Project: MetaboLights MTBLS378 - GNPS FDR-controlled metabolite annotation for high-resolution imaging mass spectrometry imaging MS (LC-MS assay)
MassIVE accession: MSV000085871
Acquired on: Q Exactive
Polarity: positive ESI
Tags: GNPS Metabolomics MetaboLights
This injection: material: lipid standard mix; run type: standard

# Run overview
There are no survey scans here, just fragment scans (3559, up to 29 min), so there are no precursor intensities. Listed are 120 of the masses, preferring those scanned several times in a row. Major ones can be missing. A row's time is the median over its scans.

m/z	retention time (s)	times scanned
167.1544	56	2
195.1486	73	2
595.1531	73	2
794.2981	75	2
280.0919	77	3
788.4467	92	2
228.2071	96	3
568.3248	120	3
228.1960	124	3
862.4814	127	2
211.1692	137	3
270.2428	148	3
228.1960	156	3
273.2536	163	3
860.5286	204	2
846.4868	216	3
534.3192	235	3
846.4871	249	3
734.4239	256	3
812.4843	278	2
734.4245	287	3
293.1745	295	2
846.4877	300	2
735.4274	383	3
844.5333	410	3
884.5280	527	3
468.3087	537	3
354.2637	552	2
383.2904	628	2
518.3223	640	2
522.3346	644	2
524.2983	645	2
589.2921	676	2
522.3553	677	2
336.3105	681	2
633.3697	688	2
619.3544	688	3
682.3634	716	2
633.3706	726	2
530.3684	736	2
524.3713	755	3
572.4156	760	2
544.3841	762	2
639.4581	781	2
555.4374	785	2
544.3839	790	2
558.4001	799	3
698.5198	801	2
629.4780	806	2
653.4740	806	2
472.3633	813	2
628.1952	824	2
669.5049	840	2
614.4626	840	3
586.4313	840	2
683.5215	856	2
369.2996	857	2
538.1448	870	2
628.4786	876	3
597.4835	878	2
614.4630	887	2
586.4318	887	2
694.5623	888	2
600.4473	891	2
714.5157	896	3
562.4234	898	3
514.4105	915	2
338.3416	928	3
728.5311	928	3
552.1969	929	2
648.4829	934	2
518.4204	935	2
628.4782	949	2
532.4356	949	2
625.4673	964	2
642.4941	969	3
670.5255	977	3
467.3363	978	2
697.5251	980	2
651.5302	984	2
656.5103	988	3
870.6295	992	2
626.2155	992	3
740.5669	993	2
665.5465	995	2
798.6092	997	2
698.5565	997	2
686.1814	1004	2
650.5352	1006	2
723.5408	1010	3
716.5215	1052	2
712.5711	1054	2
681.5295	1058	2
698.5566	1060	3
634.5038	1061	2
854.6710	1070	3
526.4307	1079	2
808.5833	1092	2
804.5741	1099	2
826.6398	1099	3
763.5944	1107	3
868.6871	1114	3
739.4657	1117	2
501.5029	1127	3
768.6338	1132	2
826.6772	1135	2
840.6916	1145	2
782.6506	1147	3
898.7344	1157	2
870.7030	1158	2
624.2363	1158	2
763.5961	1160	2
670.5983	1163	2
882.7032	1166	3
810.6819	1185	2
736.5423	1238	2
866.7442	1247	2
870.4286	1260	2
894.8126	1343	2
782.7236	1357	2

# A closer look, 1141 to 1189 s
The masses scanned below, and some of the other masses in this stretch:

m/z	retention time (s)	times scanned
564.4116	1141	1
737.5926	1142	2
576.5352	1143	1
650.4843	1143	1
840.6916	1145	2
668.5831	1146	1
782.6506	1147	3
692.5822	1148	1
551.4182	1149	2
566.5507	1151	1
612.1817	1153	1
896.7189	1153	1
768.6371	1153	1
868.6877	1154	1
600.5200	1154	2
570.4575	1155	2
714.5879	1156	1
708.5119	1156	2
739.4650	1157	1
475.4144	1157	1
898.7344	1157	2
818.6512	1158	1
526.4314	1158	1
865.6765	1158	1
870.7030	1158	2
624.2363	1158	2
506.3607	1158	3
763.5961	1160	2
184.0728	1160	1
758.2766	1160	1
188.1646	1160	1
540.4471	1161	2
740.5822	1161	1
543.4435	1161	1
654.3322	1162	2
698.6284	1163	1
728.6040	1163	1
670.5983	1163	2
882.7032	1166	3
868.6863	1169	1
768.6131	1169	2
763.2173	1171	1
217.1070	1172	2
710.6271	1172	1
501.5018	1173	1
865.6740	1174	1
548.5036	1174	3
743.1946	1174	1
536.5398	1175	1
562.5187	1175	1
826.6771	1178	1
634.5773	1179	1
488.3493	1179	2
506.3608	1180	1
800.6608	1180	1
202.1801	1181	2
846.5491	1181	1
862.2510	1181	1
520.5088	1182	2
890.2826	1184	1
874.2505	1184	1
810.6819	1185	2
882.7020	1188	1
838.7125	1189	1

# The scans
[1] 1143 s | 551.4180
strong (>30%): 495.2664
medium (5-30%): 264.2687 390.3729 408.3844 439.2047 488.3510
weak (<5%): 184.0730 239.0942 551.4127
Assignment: Tentative composition C28H60N2O6P+.

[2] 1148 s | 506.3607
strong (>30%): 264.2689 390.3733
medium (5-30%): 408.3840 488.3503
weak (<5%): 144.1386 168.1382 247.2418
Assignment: Likely the lipid CerP 26:1;O2 (C26H52NO6P, [M+H]+).
Peak formulas, by exact mass: 264.2689 = C18H34N+ | 408.3840 = C26H50NO2+ | 488.3503 = C26H51NO5P+

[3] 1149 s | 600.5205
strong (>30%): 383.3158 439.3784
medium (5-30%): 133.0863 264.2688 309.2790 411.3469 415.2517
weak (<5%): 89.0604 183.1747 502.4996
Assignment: Level 3: TG 32:0 | C35H66O6 | [M+NH4]+.
Peak formulas, by exact mass: 264.2688 = C18H34N+ | 309.2790 = C20H37O2+ | 383.3158 = C23H43O4+ | 411.3469 = C25H47O4+ | 439.3784 = C27H51O4+ | 502.4996 = C34H64NO+

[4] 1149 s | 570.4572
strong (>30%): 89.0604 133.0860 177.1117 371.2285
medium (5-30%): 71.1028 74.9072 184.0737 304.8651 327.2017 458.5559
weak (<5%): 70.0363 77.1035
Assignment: C29H64NO9+; most likely C29H60O9 as [M+NH4]+. No structure assigned.
Candidates for C29H60O9 [M+NH4]+, with the chance of each: CCCCCCCCCCCC(C)OCCOCCOCCOCCOCCOCCOCCOCCO 0.23 | CCCCCCCCCCCCCOCCOCCOCCOCCOCCOCCOCCOCCO 0.06 | CCCCCCC(CCCCCC)OCCOCCOCCOCCOCCOCCOCCOCCO (in silico) 0.03 | none of these 0.68
Peak formulas, by exact mass: 89.0604 = C4H9O2+ | 133.0860 = C6H13O3+ | 177.1117 = C8H17O4+ | 327.2017 = C14H31O8+ | 371.2285 = C16H35O9+

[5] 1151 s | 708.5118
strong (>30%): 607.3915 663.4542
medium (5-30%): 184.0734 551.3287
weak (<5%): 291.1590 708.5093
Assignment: Neutral losses: C2H7N to 663.4542. Tentative formulas, best first: C44H71NO4P+, score 0.16. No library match.

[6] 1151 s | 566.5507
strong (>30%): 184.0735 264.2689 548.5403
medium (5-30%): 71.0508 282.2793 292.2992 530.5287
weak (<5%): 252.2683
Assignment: [M+H]+ of Cer 18:1;O2/18:0, C36H71NO3 (rule-based lipid annotation).
Peak formulas, by exact mass: 252.2683 = C17H34N+ | 264.2689 = C18H34N+ | 282.2793 = C18H36NO+ | 530.5287 = C36H68NO+ | 548.5403 = C36H70NO2+

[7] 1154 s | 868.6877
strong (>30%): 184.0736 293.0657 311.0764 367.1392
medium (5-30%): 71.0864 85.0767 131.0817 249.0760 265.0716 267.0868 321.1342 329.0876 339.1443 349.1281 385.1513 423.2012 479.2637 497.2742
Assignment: Fragments with one fitting formula: 131.0817 C5H11N2O2+, 85.0767 C4H9N2+. No formula scored well. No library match.

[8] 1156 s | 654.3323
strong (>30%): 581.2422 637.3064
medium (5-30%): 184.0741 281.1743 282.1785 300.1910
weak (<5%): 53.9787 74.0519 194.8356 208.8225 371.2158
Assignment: Tentatively CC(C)(C)c1ccc(OP2(=O)OCC3(CO2)COP(=O)(Oc2ccc(C(C)(C)C)cc2C(C)(C)C)OC3)c(C(C)(C)C)c1 (C33H50O8P2, [M+NH4]+). A better scan would help confirm this.
Candidates for C33H50O8P2 [M+NH4]+, with the chance of each: CC(C)(C)c1ccc(OP2(=O)OCC3(CO2)COP(=O)(Oc2ccc(C(C)(C)C)cc2C(C)(C)C)OC3)c(C(C)(C)C)c1 0.58 | none of these 0.42
Peak formulas, by exact mass: 281.1743 = C16H25O4+ | 581.2422 = C29H43O8P2+ | 637.3064 = C33H51O8P2+

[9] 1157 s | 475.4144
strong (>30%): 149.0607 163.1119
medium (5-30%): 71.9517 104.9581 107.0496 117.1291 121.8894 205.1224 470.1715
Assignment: C31H55O3+; most likely C31H54O3 as [M+H]+. No structure assigned. Likely class: Fatty Acyls.
Candidates for C31H54O3 [M+H]+, with the chance of each: octadecyl 3-(3-tert-butyl-4-hydroxyphenyl)propanoate, CCCCCCCCCCCCCCCCCCOC(=O)CCc1ccc(O)c(C(C)(C)C)c1 0.36 | octadecyl 3-(3-butyl-4-hydroxyphenyl)propanoate, CCCCCCCCCCCCCCCCCCOC(=O)CCc1ccc(O)c(CCCC)c1 0.23 | octadecyl 3-(3,5-diethyl-4-hydroxyphenyl)propanoate, CCCCCCCCCCCCCCCCCCOC(=O)CCc1cc(CC)c(O)c(CC)c1 0.03 | none of these 0.38
Peak formulas, by exact mass: 107.0496 = C7H7O+ | 149.0607 = C9H9O2+ | 163.1119 = C11H15O+ | 205.1224 = C13H17O2+

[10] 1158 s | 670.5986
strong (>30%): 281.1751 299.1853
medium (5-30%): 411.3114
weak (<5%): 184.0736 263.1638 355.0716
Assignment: Tentative composition C40H80NO6+.
Peak formulas, by exact mass: 281.1751 = C16H25O4+ | 299.1853 = C16H27O5+

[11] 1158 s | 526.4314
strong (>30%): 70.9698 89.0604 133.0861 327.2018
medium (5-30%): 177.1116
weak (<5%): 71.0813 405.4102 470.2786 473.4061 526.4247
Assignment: C27H60NO8+; most likely C27H56O8 as [M+NH4]+. No structure assigned.
Candidates for C27H56O8 [M+NH4]+, with the chance of each: CCCCCCCCCCCCCOCCOCCOCCOCCOCCOCCOCCO 0.19 | CCCCCCCCCCCC(C)OCCOCCOCCOCCOCCOCCOCCO (in silico) 0.10 | none of these 0.71
Peak formulas, by exact mass: 327.2018 = C14H31O8+

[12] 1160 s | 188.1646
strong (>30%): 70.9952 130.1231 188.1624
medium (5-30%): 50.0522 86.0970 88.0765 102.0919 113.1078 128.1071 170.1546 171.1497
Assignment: Neutral losses: H2O to 170.1546. Fragments with one fitting formula: 170.1546 C10H20NO+, 130.1231 C7H16NO+, 128.1071 C7H14NO+, 113.1078 C6H13N2+, 102.0919 C5H12NO+, 88.0765 C4H10NO+, 86.0970 C5H12N+. Often a marker: 86.0970 (leucine or isoleucine immonium); isomers are possible. No formula scored well. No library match.

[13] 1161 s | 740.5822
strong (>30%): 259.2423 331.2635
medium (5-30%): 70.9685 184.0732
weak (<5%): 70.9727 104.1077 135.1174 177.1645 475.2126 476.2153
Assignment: Tentative formulas, best first: C46H78NO6+, score 0.83; C39H83NO9P+, score 0.12. If right, neutral C46H74O6, [M+NH4]+. Assuming C46H78NO6+: peaks explained: 331.2635 C22H35O2+, 259.2423 C19H31+, 177.1645 C13H21+. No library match.

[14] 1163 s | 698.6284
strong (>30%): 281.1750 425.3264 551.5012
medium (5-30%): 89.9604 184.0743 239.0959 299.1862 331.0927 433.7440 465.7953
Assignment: Tentative composition C42H84NO6+.
Peak formulas, by exact mass: 281.1750 = C16H25O4+ | 299.1862 = C16H27O5+

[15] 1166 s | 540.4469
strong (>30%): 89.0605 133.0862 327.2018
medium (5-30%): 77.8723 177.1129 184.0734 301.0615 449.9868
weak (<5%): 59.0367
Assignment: Tentatively CCCCCCCCCCCCCCOCCOCCOCCOCCOCCOCCOCCO or a related isomer (C28H58O8, [M+NH4]+). Likely class: Organooxygen compounds.
Peak formulas, by exact mass: 327.2018 = C14H31O8+

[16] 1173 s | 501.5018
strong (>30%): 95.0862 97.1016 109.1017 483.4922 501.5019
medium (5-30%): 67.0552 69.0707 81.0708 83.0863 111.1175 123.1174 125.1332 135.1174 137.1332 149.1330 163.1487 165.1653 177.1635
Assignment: Composition C35H65O+; not identified further.
Candidates for C35H64O [M+H]+, with the chance of each: pentatriaconta-6,9,26,29-tetraen-18-ol, CCCCCC=CCC=CCCCCCCCC(O)CCCCCCCC=CCC=CCCCCC 0.20 | none of these 0.80
Peak formulas, by exact mass: 67.0552 = C5H7+ | 69.0707 = C5H9+ | 81.0708 = C6H9+ | 83.0863 = C6H11+ | 95.0862 = C7H11+ | 97.1016 = C7H13+ | 109.1017 = C8H13+ | 111.1175 = C8H15+ | 123.1174 = C9H15+ | 125.1332 = C9H17+ | 135.1174 = C10H15+ | 137.1332 = C10H17+ | 149.1330 = C11H17+ | 163.1487 = C12H19+ | 177.1635 = C13H21+ | 483.4922 = C35H63+ | 501.5019 = C35H65O+ precursor

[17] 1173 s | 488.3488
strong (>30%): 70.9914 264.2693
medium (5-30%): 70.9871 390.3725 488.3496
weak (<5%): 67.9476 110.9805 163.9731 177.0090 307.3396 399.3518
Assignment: Likely the lipid CerP 26:1;O2 (C26H52NO6P, [M+H-H2O]+). A better scan would help confirm this.
Peak formulas, by exact mass: 264.2693 = C18H34N+ | 390.3725 = C26H48NO+ | 488.3496 = C26H51NO5P+ precursor

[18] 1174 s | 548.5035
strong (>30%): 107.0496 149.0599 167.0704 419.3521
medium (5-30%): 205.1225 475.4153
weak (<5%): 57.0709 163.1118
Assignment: [M+NH4]+ of C35H62O3; probably Irganox 1076, CCCCCCCCCCCCCCCCCCOC(=O)CCc1cc(C(C)(C)C)c(O)c(C(C)(C)C)c1 or a near isomer. Likely class: Fatty Acyls.
Peak formulas, by exact mass: 107.0496 = C7H7O+ | 149.0599 = C9H9O2+ | 163.1118 = C11H15O+ | 167.0704 = C9H11O3+ | 205.1225 = C13H17O2+ | 419.3521 = C27H47O3+ | 475.4153 = C31H55O3+

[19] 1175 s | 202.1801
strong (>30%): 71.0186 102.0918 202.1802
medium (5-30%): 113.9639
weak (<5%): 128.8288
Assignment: C11H24NO2+; most likely C11H23NO2 as [M+H]+. No structure assigned.

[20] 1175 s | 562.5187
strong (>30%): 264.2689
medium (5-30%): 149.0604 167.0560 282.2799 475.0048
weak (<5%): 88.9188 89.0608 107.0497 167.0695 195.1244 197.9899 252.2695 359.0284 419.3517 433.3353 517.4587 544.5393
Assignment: The fragments point to ceramide: Cer 18:1;O2/18:2, C36H67NO3, [M+H]+.
Peak formulas, by exact mass: 149.0604 = C9H9O2+ | 252.2695 = C17H34N+ | 264.2689 = C18H34N+ | 282.2799 = C18H36NO+ | 419.3517 = C27H47O3+

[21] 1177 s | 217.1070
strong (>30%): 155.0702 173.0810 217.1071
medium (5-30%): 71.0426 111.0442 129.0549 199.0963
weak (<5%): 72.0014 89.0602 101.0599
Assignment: Tentatively Lactone G (AA-DEG), O=C1CCCCC(=O)OCCOCCO1 (C10H16O5, [M+H]+). A better scan would help confirm this.
Candidates for C10H16O5 [M+H]+, with the chance of each: Lactone G (AA-DEG), O=C1CCCCC(=O)OCCOCCO1 0.58 | none of these 0.42
Peak formulas, by exact mass: 89.0602 = C4H9O2+ | 111.0442 = C6H7O2+ | 129.0549 = C6H9O3+ | 155.0702 = C8H11O3+ | 173.0810 = C8H13O4+ | 199.0963 = C10H15O4+ | 217.1071 = C10H17O5+ precursor

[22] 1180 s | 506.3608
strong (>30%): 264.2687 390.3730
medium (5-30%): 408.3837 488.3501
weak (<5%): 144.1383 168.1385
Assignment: Likely the lipid CerP 26:1;O2 (C26H52NO6P, [M+H]+).
Peak formulas, by exact mass: 264.2687 = C18H34N+ | 408.3837 = C26H50NO2+ | 488.3501 = C26H51NO5P+

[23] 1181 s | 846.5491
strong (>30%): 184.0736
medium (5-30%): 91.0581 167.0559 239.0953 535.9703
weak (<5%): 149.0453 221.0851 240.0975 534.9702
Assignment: Tentative composition C44H81NO12P+. Likely class: Glycerophospholipids.
Peak formulas, by exact mass: 149.0453 = C5H9O5+ | 167.0559 = C5H11O6+ | 239.0953 = C15H13NO2+•

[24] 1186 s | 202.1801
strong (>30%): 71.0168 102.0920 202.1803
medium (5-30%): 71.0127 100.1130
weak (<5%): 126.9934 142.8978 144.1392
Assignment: C11H24NO2+; most likely C11H23NO2 as [M+H]+. No structure assigned.
Peak formulas, by exact mass: 71.0127 = C3H3O2+ | 100.1130 = C6H14N+ | 102.0920 = C5H12NO+ | 144.1392 = C8H18NO+ | 202.1803 = C11H24NO2+ precursor

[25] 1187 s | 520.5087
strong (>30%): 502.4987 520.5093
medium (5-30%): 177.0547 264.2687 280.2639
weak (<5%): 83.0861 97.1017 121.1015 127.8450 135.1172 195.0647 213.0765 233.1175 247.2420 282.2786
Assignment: Composition C34H66NO2+; not identified further.
Peak formulas, by exact mass: 264.2687 = C18H34N+ | 280.2639 = C18H34NO+ | 502.4987 = C34H64NO+ | 520.5093 = C34H66NO2+ precursor

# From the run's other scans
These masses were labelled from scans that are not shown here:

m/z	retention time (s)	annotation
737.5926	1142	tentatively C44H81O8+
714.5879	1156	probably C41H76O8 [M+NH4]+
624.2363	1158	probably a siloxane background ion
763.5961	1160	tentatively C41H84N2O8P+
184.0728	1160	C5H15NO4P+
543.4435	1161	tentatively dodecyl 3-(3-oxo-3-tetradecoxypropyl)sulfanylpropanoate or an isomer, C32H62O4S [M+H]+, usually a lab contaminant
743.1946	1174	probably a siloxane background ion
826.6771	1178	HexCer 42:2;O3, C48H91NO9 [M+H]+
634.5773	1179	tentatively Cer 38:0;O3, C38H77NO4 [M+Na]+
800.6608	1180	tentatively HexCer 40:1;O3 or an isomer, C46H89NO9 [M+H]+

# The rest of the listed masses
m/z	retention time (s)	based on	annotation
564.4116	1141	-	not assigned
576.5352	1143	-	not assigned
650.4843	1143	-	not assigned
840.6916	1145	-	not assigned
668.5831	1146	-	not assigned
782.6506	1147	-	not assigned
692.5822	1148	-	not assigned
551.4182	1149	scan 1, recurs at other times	tentatively C28H60N2O6P+ (perhaps background, or a peak's tail)
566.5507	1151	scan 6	Cer 18:1;O2/18:0, C36H71NO3 [M+H]+
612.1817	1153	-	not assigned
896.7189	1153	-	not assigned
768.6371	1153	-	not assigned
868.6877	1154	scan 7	not assigned
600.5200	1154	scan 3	TG 32:0, C35H66O6 [M+NH4]+
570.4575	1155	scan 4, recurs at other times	probably C29H60O9 [M+NH4]+ (perhaps background, or a peak's tail)
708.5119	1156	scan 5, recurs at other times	not assigned (perhaps background, or a peak's tail)
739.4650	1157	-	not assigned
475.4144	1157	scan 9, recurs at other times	probably C31H54O3 [M+H]+ (perhaps background, or a peak's tail)
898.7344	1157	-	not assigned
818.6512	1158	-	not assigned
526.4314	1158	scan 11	probably C27H56O8 [M+NH4]+
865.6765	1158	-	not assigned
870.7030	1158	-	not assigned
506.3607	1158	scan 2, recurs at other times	likely CerP 26:1;O2, C26H52NO6P [M+H]+, often an added standard (perhaps background, or a peak's tail)
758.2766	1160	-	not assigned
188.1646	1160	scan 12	not assigned
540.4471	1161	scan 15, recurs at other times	tentatively CCCCCCCCCCCCCCOCCOCCOCCOCCOCCOCCOCCO or an isomer, C28H58O8 [M+NH4]+, usually a lab contaminant (perhaps background, or a peak's tail)
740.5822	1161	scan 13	not assigned
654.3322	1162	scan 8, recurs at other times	tentatively CC(C)(C)c1ccc(OP2(=O)OCC3(CO2)COP(=O)(Oc2ccc(C(C)(C)C)cc2C(C)(C)C)OC3)c(C(C)(C)C)c1, C33H50O8P2 [M+NH4]+, usually a lab contaminant (perhaps background, or a peak's tail)
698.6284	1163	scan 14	tentatively C42H84NO6+
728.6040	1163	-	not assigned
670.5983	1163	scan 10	tentatively C40H80NO6+
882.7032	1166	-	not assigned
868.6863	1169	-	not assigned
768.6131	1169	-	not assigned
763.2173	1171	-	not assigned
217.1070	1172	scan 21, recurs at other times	tentatively Lactone G (AA-DEG), C10H16O5 [M+H]+, usually a lab contaminant (perhaps background, or a peak's tail)
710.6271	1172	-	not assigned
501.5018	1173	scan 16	C35H65O+
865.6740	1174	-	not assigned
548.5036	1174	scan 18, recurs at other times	likely Irganox 1076 or an isomer, C35H62O3 [M+NH4]+, usually a lab contaminant (perhaps background, or a peak's tail)
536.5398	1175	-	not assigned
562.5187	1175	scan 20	Cer 18:1;O2/18:2, C36H67NO3 [M+H]+
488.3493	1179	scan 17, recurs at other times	likely CerP 26:1;O2, C26H52NO6P [M+H-H2O]+, often an added standard (perhaps background, or a peak's tail)
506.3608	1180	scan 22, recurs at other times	likely CerP 26:1;O2, C26H52NO6P [M+H]+, often an added standard (perhaps background, or a peak's tail)
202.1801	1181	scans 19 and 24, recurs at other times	probably C11H23NO2 [M+H]+ (perhaps background, or a peak's tail)
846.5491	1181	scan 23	tentatively C44H81NO12P+
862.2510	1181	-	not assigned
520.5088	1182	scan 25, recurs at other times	C34H66NO2+ (perhaps background, or a peak's tail)
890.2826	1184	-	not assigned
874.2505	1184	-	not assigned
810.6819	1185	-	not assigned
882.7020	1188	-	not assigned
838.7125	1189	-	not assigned